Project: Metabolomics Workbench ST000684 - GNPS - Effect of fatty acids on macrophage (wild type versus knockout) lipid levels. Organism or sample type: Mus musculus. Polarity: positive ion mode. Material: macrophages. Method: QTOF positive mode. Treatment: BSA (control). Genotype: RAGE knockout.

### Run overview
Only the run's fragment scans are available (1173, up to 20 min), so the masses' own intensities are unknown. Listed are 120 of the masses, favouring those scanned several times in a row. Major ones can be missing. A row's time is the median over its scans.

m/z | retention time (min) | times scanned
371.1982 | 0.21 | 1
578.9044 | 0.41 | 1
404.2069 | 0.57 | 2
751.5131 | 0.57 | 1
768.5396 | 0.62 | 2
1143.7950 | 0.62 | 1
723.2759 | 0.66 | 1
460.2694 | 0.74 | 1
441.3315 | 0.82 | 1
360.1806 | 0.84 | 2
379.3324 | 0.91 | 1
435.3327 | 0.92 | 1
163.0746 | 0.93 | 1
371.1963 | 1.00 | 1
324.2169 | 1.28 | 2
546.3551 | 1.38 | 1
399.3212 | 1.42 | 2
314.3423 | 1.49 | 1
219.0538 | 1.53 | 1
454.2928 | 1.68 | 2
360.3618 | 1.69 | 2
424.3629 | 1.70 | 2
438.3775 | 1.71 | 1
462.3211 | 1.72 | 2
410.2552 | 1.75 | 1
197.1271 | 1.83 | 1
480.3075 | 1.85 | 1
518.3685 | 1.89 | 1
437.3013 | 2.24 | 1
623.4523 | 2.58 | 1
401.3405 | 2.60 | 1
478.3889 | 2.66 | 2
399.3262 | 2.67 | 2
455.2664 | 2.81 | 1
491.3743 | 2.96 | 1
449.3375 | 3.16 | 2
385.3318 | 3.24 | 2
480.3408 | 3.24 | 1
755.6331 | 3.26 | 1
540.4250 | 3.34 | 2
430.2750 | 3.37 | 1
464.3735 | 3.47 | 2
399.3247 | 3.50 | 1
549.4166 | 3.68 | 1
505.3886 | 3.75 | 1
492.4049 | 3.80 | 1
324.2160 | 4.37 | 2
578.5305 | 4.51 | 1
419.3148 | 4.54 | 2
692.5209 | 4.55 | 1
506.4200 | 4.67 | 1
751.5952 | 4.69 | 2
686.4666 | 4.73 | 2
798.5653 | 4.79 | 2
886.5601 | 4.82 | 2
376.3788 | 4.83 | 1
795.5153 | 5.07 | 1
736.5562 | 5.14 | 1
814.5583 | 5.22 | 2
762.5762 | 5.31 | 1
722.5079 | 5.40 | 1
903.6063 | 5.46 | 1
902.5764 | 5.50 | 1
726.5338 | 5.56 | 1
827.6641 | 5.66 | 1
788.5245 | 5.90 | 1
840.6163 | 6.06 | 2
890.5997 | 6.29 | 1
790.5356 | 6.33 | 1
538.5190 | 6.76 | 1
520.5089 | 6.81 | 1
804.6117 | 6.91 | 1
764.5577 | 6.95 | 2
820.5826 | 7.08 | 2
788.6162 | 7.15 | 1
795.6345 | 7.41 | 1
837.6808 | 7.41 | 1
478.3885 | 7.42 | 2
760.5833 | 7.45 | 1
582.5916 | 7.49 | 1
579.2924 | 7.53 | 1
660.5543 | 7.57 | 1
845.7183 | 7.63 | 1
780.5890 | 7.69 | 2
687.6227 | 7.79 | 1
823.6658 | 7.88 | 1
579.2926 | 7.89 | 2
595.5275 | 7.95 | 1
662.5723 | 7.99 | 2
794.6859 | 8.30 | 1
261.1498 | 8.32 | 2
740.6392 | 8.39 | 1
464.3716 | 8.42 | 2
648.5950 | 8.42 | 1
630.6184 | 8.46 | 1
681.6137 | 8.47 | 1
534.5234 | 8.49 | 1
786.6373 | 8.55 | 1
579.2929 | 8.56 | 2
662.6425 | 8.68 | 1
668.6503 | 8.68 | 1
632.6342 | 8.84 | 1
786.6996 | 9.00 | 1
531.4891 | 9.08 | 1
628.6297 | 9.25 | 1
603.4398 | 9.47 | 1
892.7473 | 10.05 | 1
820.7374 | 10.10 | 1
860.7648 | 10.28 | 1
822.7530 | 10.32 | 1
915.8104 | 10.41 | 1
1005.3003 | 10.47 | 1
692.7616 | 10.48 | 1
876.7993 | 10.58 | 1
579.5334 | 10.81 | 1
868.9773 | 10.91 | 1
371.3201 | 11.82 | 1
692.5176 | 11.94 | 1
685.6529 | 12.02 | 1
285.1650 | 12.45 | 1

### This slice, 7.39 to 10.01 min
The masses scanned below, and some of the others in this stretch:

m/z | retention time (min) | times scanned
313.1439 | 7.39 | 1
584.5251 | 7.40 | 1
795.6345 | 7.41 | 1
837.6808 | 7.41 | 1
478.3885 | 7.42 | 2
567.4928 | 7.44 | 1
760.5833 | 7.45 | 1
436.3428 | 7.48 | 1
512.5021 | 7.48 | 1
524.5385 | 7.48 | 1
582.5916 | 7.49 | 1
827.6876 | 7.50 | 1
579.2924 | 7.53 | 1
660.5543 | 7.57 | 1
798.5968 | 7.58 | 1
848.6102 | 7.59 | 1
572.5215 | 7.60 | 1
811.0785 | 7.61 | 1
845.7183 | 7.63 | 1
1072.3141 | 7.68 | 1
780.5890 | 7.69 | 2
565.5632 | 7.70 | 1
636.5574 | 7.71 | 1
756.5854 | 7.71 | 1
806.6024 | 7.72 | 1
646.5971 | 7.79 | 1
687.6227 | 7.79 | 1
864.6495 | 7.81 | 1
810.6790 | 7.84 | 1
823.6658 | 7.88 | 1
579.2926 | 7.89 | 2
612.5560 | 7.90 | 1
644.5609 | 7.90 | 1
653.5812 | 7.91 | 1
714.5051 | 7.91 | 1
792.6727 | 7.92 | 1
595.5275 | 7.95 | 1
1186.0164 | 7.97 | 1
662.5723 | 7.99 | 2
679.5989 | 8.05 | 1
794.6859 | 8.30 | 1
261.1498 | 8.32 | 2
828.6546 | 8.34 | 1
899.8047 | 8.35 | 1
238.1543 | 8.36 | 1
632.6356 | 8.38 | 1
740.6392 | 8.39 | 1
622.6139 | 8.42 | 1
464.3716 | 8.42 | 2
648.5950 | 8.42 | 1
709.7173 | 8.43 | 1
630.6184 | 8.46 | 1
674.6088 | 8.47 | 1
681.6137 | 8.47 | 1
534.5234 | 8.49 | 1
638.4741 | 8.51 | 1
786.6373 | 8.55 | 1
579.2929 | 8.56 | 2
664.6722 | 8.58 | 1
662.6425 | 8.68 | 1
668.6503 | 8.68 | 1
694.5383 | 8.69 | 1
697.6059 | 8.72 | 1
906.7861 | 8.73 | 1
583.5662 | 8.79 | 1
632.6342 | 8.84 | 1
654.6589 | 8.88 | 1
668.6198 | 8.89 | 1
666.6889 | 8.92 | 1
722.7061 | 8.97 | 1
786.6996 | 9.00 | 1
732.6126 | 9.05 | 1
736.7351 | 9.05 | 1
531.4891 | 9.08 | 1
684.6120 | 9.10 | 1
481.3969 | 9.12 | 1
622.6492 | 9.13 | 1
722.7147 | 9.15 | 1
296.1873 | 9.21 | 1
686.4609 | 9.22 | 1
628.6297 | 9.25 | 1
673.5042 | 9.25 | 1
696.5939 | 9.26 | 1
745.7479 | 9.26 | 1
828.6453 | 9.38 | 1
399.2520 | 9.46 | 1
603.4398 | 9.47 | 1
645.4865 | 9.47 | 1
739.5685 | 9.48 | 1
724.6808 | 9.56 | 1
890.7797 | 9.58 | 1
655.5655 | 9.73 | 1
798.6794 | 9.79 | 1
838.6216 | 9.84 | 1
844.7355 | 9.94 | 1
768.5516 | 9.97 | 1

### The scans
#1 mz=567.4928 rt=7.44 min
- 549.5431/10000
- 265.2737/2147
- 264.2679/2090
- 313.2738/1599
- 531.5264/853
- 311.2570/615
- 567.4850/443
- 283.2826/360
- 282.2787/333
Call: Composition C35H67O5+; not identified further. Much of the strong signal is not assigned to this ion.

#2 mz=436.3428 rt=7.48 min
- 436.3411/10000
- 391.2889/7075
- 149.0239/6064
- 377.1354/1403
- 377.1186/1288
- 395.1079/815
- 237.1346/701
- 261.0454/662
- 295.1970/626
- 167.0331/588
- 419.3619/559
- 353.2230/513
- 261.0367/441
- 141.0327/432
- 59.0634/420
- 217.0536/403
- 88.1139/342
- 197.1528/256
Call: Ion formula probably C26H46NO4+. This spectrum alone may not be enough to confirm it.

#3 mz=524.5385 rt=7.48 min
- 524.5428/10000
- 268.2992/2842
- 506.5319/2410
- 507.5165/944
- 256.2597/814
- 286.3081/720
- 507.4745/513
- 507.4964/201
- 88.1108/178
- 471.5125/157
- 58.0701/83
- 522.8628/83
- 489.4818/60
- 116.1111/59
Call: Ion formula probably C34H70NO2+. This spectrum alone may not be enough to confirm it.
Annotated peaks:
m/z 524.5428 C34H70NO2+ (precursor)
m/z 506.5319 C34H68NO+ loss of H2O
m/z 286.3081 C18H40NO+
m/z 268.2992 C18H38N+

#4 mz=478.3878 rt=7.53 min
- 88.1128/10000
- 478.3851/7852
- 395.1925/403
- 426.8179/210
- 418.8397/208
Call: Ion formula probably C29H52NO4+. Likely class: Steroids and steroid derivatives.
Annotated peaks:
m/z 478.3851 C29H52NO4+ (precursor)
m/z 88.1128 C5H14N+

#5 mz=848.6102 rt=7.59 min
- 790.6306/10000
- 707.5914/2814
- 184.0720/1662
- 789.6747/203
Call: Ion formula probably C49H87NO8P+.

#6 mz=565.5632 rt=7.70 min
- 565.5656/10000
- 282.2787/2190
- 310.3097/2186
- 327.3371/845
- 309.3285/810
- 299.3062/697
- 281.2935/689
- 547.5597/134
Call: Likely N-[2-(hexadecanoylamino)ethyl]octadecanamide, CCCCCCCCCCCCCCCCCC(=O)NCCNC(=O)CCCCCCCCCCCCCCC or a close isomer (C36H72N2O2, [M+H]+). Likely class: Fatty Acyls.
Annotated peaks:
m/z 565.5656 C36H73N2O2+ (precursor)
m/z 327.3371 C20H43N2O+
m/z 310.3097 C20H40NO+
m/z 299.3062 C18H39N2O+
m/z 282.2787 C18H36NO+
m/z 281.2935 C18H37N2+

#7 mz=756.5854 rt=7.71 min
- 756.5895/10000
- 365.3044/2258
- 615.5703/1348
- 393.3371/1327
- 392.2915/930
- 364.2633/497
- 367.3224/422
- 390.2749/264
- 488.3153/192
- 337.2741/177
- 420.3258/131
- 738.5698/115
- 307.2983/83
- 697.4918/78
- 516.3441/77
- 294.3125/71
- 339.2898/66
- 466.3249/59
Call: [M+H]+ of PE O-38:3, C43H82NO7P.
Annotated peaks:
m/z 756.5895 C43H83NO7P+ (precursor)
m/z 615.5703 C41H75O3+ loss of C2H8NO4P
m/z 488.3153 C25H47NO6P+
m/z 420.3258 C22H47NO4P+
m/z 393.3371 C25H45O3+
m/z 390.2749 C20H41NO4P+
m/z 365.3044 C23H41O3+
m/z 364.2633 C25H34NO+
m/z 337.2741 C21H37O3+

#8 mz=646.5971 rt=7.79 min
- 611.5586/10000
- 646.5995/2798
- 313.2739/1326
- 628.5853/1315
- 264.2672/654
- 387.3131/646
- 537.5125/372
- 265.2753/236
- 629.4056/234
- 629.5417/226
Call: Ion C38H80NO6+, likely [M+NH4]+ of C38H76O6; structure open.
Annotated peaks:
m/z 646.5995 C38H80NO6+ (precursor)
m/z 628.5853 C38H78NO5+ loss of H2O
m/z 611.5586 C38H75O5+ loss of H2O + NH3
m/z 313.2739 C19H37O3+
m/z 264.2672 C18H34N+
Ranked candidates for C38H76O6 [M+NH4]+:
0.10 CCCCCCCCCCCCCCCCOCC(O)COCC(O)COC(=O)CCCCCCCCCCCCCCC (in silico)
0.04 CCCCCCCCCCCCCCCCOCC(COCC(O)CO)OC(=O)CCCCCCCCCCCCCCC (in silico)
0.86 other

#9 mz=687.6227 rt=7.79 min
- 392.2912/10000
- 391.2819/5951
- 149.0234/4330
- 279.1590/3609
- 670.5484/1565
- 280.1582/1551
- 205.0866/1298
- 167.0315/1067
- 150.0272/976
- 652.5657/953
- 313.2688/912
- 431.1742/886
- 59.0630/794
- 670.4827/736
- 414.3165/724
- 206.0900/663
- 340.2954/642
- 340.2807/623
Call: Ion formula probably C40H83N2O6+. This ion alone may not settle the call.
Annotated peaks:
m/z 391.2819 C19H39N2O6+
m/z 279.1590 C16H23O4+
m/z 205.0866 C12H13O3+
m/z 149.0234 C8H5O3+

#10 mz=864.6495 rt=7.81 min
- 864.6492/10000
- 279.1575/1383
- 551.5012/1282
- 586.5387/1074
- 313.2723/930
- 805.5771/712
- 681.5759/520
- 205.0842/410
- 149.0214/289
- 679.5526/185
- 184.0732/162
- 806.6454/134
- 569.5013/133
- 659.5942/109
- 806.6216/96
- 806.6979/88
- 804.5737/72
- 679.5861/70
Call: Ion formula probably C50H91NO8P+.
Annotated peaks:
m/z 864.6492 C50H91NO8P+ (precursor)
m/z 805.5771 C47H82O8P+ loss of C3H9N
m/z 659.5942 C43H79O4+
m/z 586.5387 C35H72NO5+
m/z 551.5012 C35H67O4+
m/z 313.2723 C19H37O3+
m/z 279.1575 C16H23O4+
m/z 205.0842 C12H13O3+
m/z 184.0732 C5H15NO4P+

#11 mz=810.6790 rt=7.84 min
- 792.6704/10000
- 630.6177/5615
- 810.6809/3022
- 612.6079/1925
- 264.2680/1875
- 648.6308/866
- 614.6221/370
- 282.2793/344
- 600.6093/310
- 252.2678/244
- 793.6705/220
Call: A weak lead: HexCer 42:2;O2, C48H91NO8, [M+H]+.
Annotated peaks:
m/z 810.6809 C48H92NO8+ (precursor)
m/z 792.6704 C48H90NO7+ loss of H2O
m/z 648.6308 C42H82NO3+ loss of C6H10O5
m/z 630.6177 C42H80NO2+ loss of C6H12O6
m/z 612.6079 C42H78NO+ loss of C6H14O7
m/z 264.2680 C18H34N+

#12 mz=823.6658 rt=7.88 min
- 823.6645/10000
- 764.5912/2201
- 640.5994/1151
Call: [M+Na]+ of SM 41:1;O2, C46H93N2O6P.
Annotated peaks:
m/z 823.6645 C46H93N2NaO6P+ (precursor)
m/z 764.5912 C43H84NNaO6P+ loss of C3H9N

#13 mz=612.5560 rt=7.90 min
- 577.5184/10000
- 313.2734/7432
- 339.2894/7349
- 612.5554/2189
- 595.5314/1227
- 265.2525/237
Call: [M+NH4]+ of DG 16:0_18:1, C37H70O5 (rule-based lipid annotation).
Annotated peaks:
m/z 612.5554 C37H74NO5+ (precursor)
m/z 595.5314 C37H71O5+ loss of NH3
m/z 577.5184 C37H69O4+ loss of H2O + NH3
m/z 339.2894 C21H39O3+
m/z 313.2734 C19H37O3+

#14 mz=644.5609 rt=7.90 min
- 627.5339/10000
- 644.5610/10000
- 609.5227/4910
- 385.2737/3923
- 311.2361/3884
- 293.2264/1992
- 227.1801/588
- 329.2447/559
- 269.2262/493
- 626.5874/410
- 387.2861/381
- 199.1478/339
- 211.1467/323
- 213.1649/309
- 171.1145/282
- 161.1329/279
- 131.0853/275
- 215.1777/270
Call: Ion formula probably C41H74NO4+.
Annotated peaks:
m/z 644.5610 C41H74NO4+ (precursor)
m/z 627.5339 C41H71O4+ loss of NH3
m/z 609.5227 C41H69O3+ loss of H2O + NH3
m/z 329.2447 C22H33O2+
m/z 311.2361 C22H31O+
m/z 293.2264 C22H29+
m/z 269.2262 C20H29+
m/z 227.1801 C17H23+

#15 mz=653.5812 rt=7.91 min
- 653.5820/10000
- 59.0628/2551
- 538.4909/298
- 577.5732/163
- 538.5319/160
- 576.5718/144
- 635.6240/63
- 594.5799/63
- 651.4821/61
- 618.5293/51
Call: Composition C39H77N2O5+; not identified further. This ion alone may not settle the call.

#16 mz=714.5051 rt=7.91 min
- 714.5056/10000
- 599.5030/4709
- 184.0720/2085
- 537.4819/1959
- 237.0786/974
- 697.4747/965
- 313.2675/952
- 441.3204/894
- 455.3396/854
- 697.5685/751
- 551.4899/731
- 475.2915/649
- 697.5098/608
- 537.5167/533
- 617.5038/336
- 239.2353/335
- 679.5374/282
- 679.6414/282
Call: Ion formula probably C39H73NO8P+. Likely class: Glycerophospholipids.
Annotated peaks:
m/z 714.5056 C39H73NO8P+ (precursor)
m/z 697.4747 C39H70O8P+ loss of NH3
m/z 239.2353 C16H31O+
m/z 237.0786 C15H11NO2+•
m/z 184.0720 C5H15NO4P+

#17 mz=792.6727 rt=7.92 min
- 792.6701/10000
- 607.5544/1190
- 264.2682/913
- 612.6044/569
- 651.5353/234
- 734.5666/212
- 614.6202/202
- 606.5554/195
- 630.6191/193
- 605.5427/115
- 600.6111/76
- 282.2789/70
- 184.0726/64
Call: Appears at about the same time as scan 11, and together they fit one molecule, C48H91NO8, as [M+H]+ there and [M+H-H2O]+ here. So this ion is probably C48H90NO7+.
Annotated peaks:
m/z 792.6701 C48H90NO7+ (precursor)
m/z 630.6191 C42H80NO2+ loss of C6H10O5
m/z 614.6202 C42H80NO+ loss of C6H10O6
m/z 612.6044 C42H78NO+ loss of C6H12O6
m/z 282.2789 C18H36NO+
m/z 264.2682 C18H34N+

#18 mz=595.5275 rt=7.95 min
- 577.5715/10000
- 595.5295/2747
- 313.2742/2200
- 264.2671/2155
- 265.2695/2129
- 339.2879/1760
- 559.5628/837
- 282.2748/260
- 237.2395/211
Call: Appears at about the same time as scan 13, and together they fit one molecule, C37H70O5, as [M+NH4]+ there and [M+H]+ here. So this ion is probably C37H71O5+.

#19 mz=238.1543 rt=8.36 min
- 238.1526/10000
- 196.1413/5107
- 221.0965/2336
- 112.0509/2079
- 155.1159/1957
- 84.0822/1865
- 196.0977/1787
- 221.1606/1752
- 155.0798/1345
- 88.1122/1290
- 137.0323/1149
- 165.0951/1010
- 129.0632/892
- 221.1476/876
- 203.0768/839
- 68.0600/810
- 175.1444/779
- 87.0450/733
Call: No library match. Formula: undetermined. Fragments with one fitting formula: 88.1122 C5H14N+, 87.0450 C4H7O2+.

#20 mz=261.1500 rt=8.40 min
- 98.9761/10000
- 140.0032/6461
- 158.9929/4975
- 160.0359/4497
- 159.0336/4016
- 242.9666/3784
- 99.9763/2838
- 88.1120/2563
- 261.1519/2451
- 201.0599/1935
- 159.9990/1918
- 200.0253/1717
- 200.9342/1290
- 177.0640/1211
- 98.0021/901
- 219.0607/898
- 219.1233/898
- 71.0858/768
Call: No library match. Formula: undetermined. Fragments with one fitting formula: 71.0858 C5H11+.

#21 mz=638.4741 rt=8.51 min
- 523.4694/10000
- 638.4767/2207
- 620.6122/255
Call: Ion formula probably C33H69NO8P+.

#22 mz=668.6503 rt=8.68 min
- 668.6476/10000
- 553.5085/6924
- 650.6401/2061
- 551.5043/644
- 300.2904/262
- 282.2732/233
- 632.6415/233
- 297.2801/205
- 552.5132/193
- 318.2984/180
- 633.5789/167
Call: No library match. Tentative formulas, best first: C42H86NO4+, score 0.86. Top candidate: [M+H]+ of C42H85NO4. Losses from the precursor: H2O to 650.6401.

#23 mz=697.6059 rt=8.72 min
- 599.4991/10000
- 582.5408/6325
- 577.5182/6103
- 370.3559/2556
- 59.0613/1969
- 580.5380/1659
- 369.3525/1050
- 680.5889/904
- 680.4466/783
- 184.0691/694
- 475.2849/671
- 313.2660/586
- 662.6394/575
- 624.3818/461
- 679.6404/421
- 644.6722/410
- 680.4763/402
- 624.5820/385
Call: Ion formula probably C41H81N2O6+. This ion alone may not settle the call.
Annotated peaks:
m/z 599.4991 C34H67N2O6+ loss of C7H14
m/z 582.5408 C36H72NO4+ loss of C5H9NO2
m/z 577.5182 C37H69O4+ loss of C4H12N2O2
m/z 369.3525 C27H45+
m/z 59.0613 C2H7N2+

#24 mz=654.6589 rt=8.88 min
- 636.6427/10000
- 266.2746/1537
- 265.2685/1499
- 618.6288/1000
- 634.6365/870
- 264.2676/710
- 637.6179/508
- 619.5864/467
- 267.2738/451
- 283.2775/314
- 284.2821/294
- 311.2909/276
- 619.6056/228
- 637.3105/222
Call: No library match. Tentative formulas, best first: C45H84NO+, score 0.16.

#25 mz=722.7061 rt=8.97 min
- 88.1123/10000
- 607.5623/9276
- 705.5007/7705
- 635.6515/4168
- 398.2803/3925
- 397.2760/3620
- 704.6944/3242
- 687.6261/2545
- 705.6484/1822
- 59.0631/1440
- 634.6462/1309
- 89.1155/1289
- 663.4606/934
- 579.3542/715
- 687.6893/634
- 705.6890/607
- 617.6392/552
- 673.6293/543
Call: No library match. Formula: undetermined. Losses from the precursor: H2O to 704.6944. Fragments with one fitting formula: 88.1123 C5H14N+.

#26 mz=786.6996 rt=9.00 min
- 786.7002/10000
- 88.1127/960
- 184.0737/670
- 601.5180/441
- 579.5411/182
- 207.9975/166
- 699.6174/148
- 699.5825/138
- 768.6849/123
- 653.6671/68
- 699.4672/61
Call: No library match. Formula: undetermined. Losses from the precursor: H2O to 768.6849. Fragments with one fitting formula: 88.1127 C5H14N+.

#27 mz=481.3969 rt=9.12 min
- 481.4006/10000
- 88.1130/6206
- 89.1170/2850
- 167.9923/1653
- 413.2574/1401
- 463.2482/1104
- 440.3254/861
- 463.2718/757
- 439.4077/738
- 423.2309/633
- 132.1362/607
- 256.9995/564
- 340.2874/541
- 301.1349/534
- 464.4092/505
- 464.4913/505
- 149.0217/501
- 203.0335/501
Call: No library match. Formula: undetermined. Fragments with one fitting formula: 88.1130 C5H14N+.

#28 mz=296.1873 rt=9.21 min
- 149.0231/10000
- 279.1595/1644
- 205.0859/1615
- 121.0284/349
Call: Likely Dibutyl phthalate, CCCCOC(=O)c1ccccc1C(=O)OCCCC or a close isomer (C16H22O4, [M+NH4]+). Likely class: Benzene and substituted derivatives.
Annotated peaks:
m/z 279.1595 C16H23O4+ loss of NH3
m/z 149.0231 C8H5O3+
Ranked candidates for C16H22O4 [M+NH4]+:
0.45 Dibutyl phthalate, CCCCOC(=O)c1ccccc1C(=O)OCCCC
0.03 Diisobutyl phthalate, CC(C)COC(=O)c1ccccc1C(=O)OCC(C)C
0.52 other

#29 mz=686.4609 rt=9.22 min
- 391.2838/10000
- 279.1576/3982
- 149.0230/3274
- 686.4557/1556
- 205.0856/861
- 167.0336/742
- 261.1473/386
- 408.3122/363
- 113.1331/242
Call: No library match. Tentative formulas, best first: C40H64NO8+, score 0.27.

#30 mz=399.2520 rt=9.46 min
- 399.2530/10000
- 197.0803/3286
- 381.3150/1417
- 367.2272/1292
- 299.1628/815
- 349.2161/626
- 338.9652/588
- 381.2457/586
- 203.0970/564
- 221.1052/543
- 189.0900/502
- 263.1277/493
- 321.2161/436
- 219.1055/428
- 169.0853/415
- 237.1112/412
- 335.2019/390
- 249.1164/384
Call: Ion formula probably C25H35O4+.
Annotated peaks:
m/z 399.2530 C25H35O4+ (precursor)
m/z 367.2272 C24H31O3+ loss of CH4O
m/z 349.2161 C24H29O2+
m/z 335.2019 C23H27O2+
m/z 299.1628 C19H23O3+ loss of C6H12O
m/z 263.1277 C15H19O4+ loss of C10H16
m/z 237.1112 C13H17O4+ loss of C12H18
m/z 197.0803 C10H13O4+
m/z 189.0900 C12H13O2+
m/z 169.0853 C9H13O3+

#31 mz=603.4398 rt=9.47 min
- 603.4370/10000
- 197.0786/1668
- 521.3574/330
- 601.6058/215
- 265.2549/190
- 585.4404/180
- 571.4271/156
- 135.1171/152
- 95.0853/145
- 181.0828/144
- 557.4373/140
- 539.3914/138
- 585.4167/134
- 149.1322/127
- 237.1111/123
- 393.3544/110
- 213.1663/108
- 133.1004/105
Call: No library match. Formula: undetermined. Fragments with one fitting formula: 149.1322 C11H17+, 135.1171 C10H15+, 133.1004 C10H13+, 95.0853 C7H11+.

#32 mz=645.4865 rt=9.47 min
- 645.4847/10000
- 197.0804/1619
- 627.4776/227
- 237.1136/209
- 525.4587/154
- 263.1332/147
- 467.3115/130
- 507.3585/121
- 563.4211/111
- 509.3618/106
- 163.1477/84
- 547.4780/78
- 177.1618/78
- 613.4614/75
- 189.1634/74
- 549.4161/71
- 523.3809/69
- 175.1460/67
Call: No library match. Formula: undetermined. Losses from the precursor: H2O to 627.4776. Fragments with one fitting formula: 163.1477 C12H19+.

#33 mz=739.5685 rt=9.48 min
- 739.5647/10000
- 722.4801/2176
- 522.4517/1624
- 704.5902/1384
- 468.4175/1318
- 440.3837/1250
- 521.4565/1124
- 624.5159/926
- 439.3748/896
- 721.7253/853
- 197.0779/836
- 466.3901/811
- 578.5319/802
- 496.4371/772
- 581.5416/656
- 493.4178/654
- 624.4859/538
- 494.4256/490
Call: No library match. Formula: undetermined.

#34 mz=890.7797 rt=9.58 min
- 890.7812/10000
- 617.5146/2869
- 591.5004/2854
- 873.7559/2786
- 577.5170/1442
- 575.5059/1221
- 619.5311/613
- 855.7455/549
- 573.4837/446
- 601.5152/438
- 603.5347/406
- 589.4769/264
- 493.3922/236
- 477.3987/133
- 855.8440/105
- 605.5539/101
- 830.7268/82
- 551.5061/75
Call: Ion formula probably C55H104NO7+.
Annotated peaks:
m/z 890.7812 C55H104NO7+ (precursor)
m/z 873.7559 C55H101O7+ loss of NH3
m/z 855.7455 C55H99O6+ loss of H2O + NH3
m/z 619.5311 C39H71O5+
m/z 617.5146 C39H69O5+
m/z 603.5347 C39H71O4+
m/z 601.5152 C39H69O4+
m/z 591.5004 C37H67O5+
m/z 577.5170 C37H69O4+
m/z 575.5059 C37H67O4+
m/z 573.4837 C37H65O4+

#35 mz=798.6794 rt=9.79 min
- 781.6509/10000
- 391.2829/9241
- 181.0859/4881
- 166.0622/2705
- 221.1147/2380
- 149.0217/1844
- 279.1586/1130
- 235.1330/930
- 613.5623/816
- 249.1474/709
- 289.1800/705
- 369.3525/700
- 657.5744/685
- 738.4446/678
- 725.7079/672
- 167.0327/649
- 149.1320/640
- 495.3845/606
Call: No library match. Formula: undetermined. Losses from the precursor: NH3 to 781.6509. Fragments with one fitting formula: 149.1320 C11H17+.

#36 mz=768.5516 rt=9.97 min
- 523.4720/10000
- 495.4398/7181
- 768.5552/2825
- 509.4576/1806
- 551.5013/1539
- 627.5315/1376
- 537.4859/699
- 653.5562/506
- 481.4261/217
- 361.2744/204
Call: Ion formula probably C43H79NO8P+.
Annotated peaks:
m/z 768.5552 C43H79NO8P+ (precursor)
m/z 627.5315 C41H71O4+ loss of C2H8NO4P
m/z 551.5013 C35H67O4+
m/z 537.4859 C34H65O4+
m/z 523.4720 C33H63O4+
m/z 509.4576 C32H61O4+
m/z 495.4398 C31H59O4+

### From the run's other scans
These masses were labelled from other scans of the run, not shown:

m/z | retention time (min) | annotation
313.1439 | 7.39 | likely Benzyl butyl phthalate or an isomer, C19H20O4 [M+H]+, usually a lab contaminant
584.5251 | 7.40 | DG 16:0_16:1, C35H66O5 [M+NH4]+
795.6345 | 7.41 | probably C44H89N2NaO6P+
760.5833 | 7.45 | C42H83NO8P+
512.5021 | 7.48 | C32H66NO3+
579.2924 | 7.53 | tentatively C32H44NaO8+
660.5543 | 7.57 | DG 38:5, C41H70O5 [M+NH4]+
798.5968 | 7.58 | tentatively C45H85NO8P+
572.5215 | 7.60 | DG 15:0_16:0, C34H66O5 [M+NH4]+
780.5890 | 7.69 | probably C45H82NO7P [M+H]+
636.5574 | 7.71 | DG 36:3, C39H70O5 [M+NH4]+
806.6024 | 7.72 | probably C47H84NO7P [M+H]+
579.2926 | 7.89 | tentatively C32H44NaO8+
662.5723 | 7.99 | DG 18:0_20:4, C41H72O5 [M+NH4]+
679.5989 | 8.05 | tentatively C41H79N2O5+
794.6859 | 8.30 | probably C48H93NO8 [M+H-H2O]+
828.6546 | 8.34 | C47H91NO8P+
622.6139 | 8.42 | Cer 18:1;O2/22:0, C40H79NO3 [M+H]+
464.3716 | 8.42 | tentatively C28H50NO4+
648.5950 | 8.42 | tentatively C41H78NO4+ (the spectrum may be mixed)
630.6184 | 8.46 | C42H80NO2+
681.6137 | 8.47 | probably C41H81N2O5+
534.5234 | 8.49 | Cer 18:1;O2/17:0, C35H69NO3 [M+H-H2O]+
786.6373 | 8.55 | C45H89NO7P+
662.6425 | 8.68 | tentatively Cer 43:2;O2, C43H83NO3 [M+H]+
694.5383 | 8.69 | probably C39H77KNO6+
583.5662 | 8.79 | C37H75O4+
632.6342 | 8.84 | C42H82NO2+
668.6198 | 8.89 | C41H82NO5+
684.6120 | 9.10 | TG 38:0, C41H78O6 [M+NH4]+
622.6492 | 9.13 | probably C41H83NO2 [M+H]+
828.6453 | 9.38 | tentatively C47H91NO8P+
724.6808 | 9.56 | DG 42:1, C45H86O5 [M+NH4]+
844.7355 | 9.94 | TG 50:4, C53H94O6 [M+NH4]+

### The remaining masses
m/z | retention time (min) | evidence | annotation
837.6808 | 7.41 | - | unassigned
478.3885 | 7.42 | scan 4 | tentatively C29H52NO4+
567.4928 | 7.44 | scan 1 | probably C35H67O5+ (the spectrum may be mixed)
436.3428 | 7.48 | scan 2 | tentatively C26H46NO4+
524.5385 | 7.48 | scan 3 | tentatively C34H70NO2+
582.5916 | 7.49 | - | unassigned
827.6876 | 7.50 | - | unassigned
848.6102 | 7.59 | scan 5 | tentatively C49H87NO8P+
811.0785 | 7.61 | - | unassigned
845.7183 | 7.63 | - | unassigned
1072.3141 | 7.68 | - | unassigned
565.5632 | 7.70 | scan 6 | likely N-[2-(hexadecanoylamino)ethyl]octadecanamide or an isomer, C36H72N2O2 [M+H]+, usually a lab contaminant
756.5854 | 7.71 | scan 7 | PE O-38:3, C43H82NO7P [M+H]+
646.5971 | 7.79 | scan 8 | probably C38H76O6 [M+NH4]+
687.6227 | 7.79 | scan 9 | tentatively C40H83N2O6+
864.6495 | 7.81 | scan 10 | tentatively C50H91NO8P+
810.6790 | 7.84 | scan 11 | tentatively HexCer 42:2;O2, C48H91NO8 [M+H]+
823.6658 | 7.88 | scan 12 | SM 41:1;O2, C46H93N2O6P [M+Na]+
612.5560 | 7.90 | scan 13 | DG 16:0_18:1, C37H70O5 [M+NH4]+
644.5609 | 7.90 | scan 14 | tentatively C41H74NO4+
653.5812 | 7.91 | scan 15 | probably C39H77N2O5+
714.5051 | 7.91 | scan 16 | tentatively C39H73NO8P+
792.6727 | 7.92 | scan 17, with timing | probably [M+H-H2O]+ of the molecule that gives 810.6790 (tentatively HexCer 42:2;O2)
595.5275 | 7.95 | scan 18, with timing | probably [M+H]+ of the molecule that gives 612.5560 (DG 16:0_18:1)
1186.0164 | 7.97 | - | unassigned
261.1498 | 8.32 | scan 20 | unassigned
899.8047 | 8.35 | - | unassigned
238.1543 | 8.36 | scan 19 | unassigned
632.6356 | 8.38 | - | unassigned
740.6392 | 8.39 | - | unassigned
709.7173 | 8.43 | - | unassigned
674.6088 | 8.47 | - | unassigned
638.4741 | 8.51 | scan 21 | tentatively C33H69NO8P+
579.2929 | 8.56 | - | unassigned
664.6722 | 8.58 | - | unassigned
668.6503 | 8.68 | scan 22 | unassigned
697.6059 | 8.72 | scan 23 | tentatively C41H81N2O6+
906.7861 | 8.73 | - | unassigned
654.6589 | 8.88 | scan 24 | unassigned
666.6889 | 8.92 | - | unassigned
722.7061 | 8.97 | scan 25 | unassigned
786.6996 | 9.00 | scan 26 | unassigned
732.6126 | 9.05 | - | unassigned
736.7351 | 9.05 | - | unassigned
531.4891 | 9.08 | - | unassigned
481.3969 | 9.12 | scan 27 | unassigned
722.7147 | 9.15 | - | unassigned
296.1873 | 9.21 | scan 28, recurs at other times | likely Dibutyl phthalate or an isomer, C16H22O4 [M+NH4]+, usually a lab contaminant (perhaps background, or a peak's tail)
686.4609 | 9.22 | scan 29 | unassigned
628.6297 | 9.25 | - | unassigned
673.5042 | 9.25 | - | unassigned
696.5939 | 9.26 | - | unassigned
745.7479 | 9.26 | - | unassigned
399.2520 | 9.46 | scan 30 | tentatively C25H35O4+
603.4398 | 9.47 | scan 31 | unassigned
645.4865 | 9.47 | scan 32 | unassigned
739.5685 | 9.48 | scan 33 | unassigned
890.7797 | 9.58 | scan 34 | tentatively C55H104NO7+
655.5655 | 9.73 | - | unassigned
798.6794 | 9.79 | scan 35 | unassigned
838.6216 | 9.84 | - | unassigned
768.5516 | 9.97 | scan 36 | tentatively C43H79NO8P+

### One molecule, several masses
- At 7.84 min, 2 masses probably come from one molecule, tentatively HexCer 42:2;O2 (C48H91NO8): 810.6790 [M+H]+ and 792.6727 [M+H-H2O]+.
- At 7.90 min, 2 masses probably come from one molecule, DG 16:0_18:1 (C37H70O5): 612.5560 [M+NH4]+ and 595.5275 [M+H]+.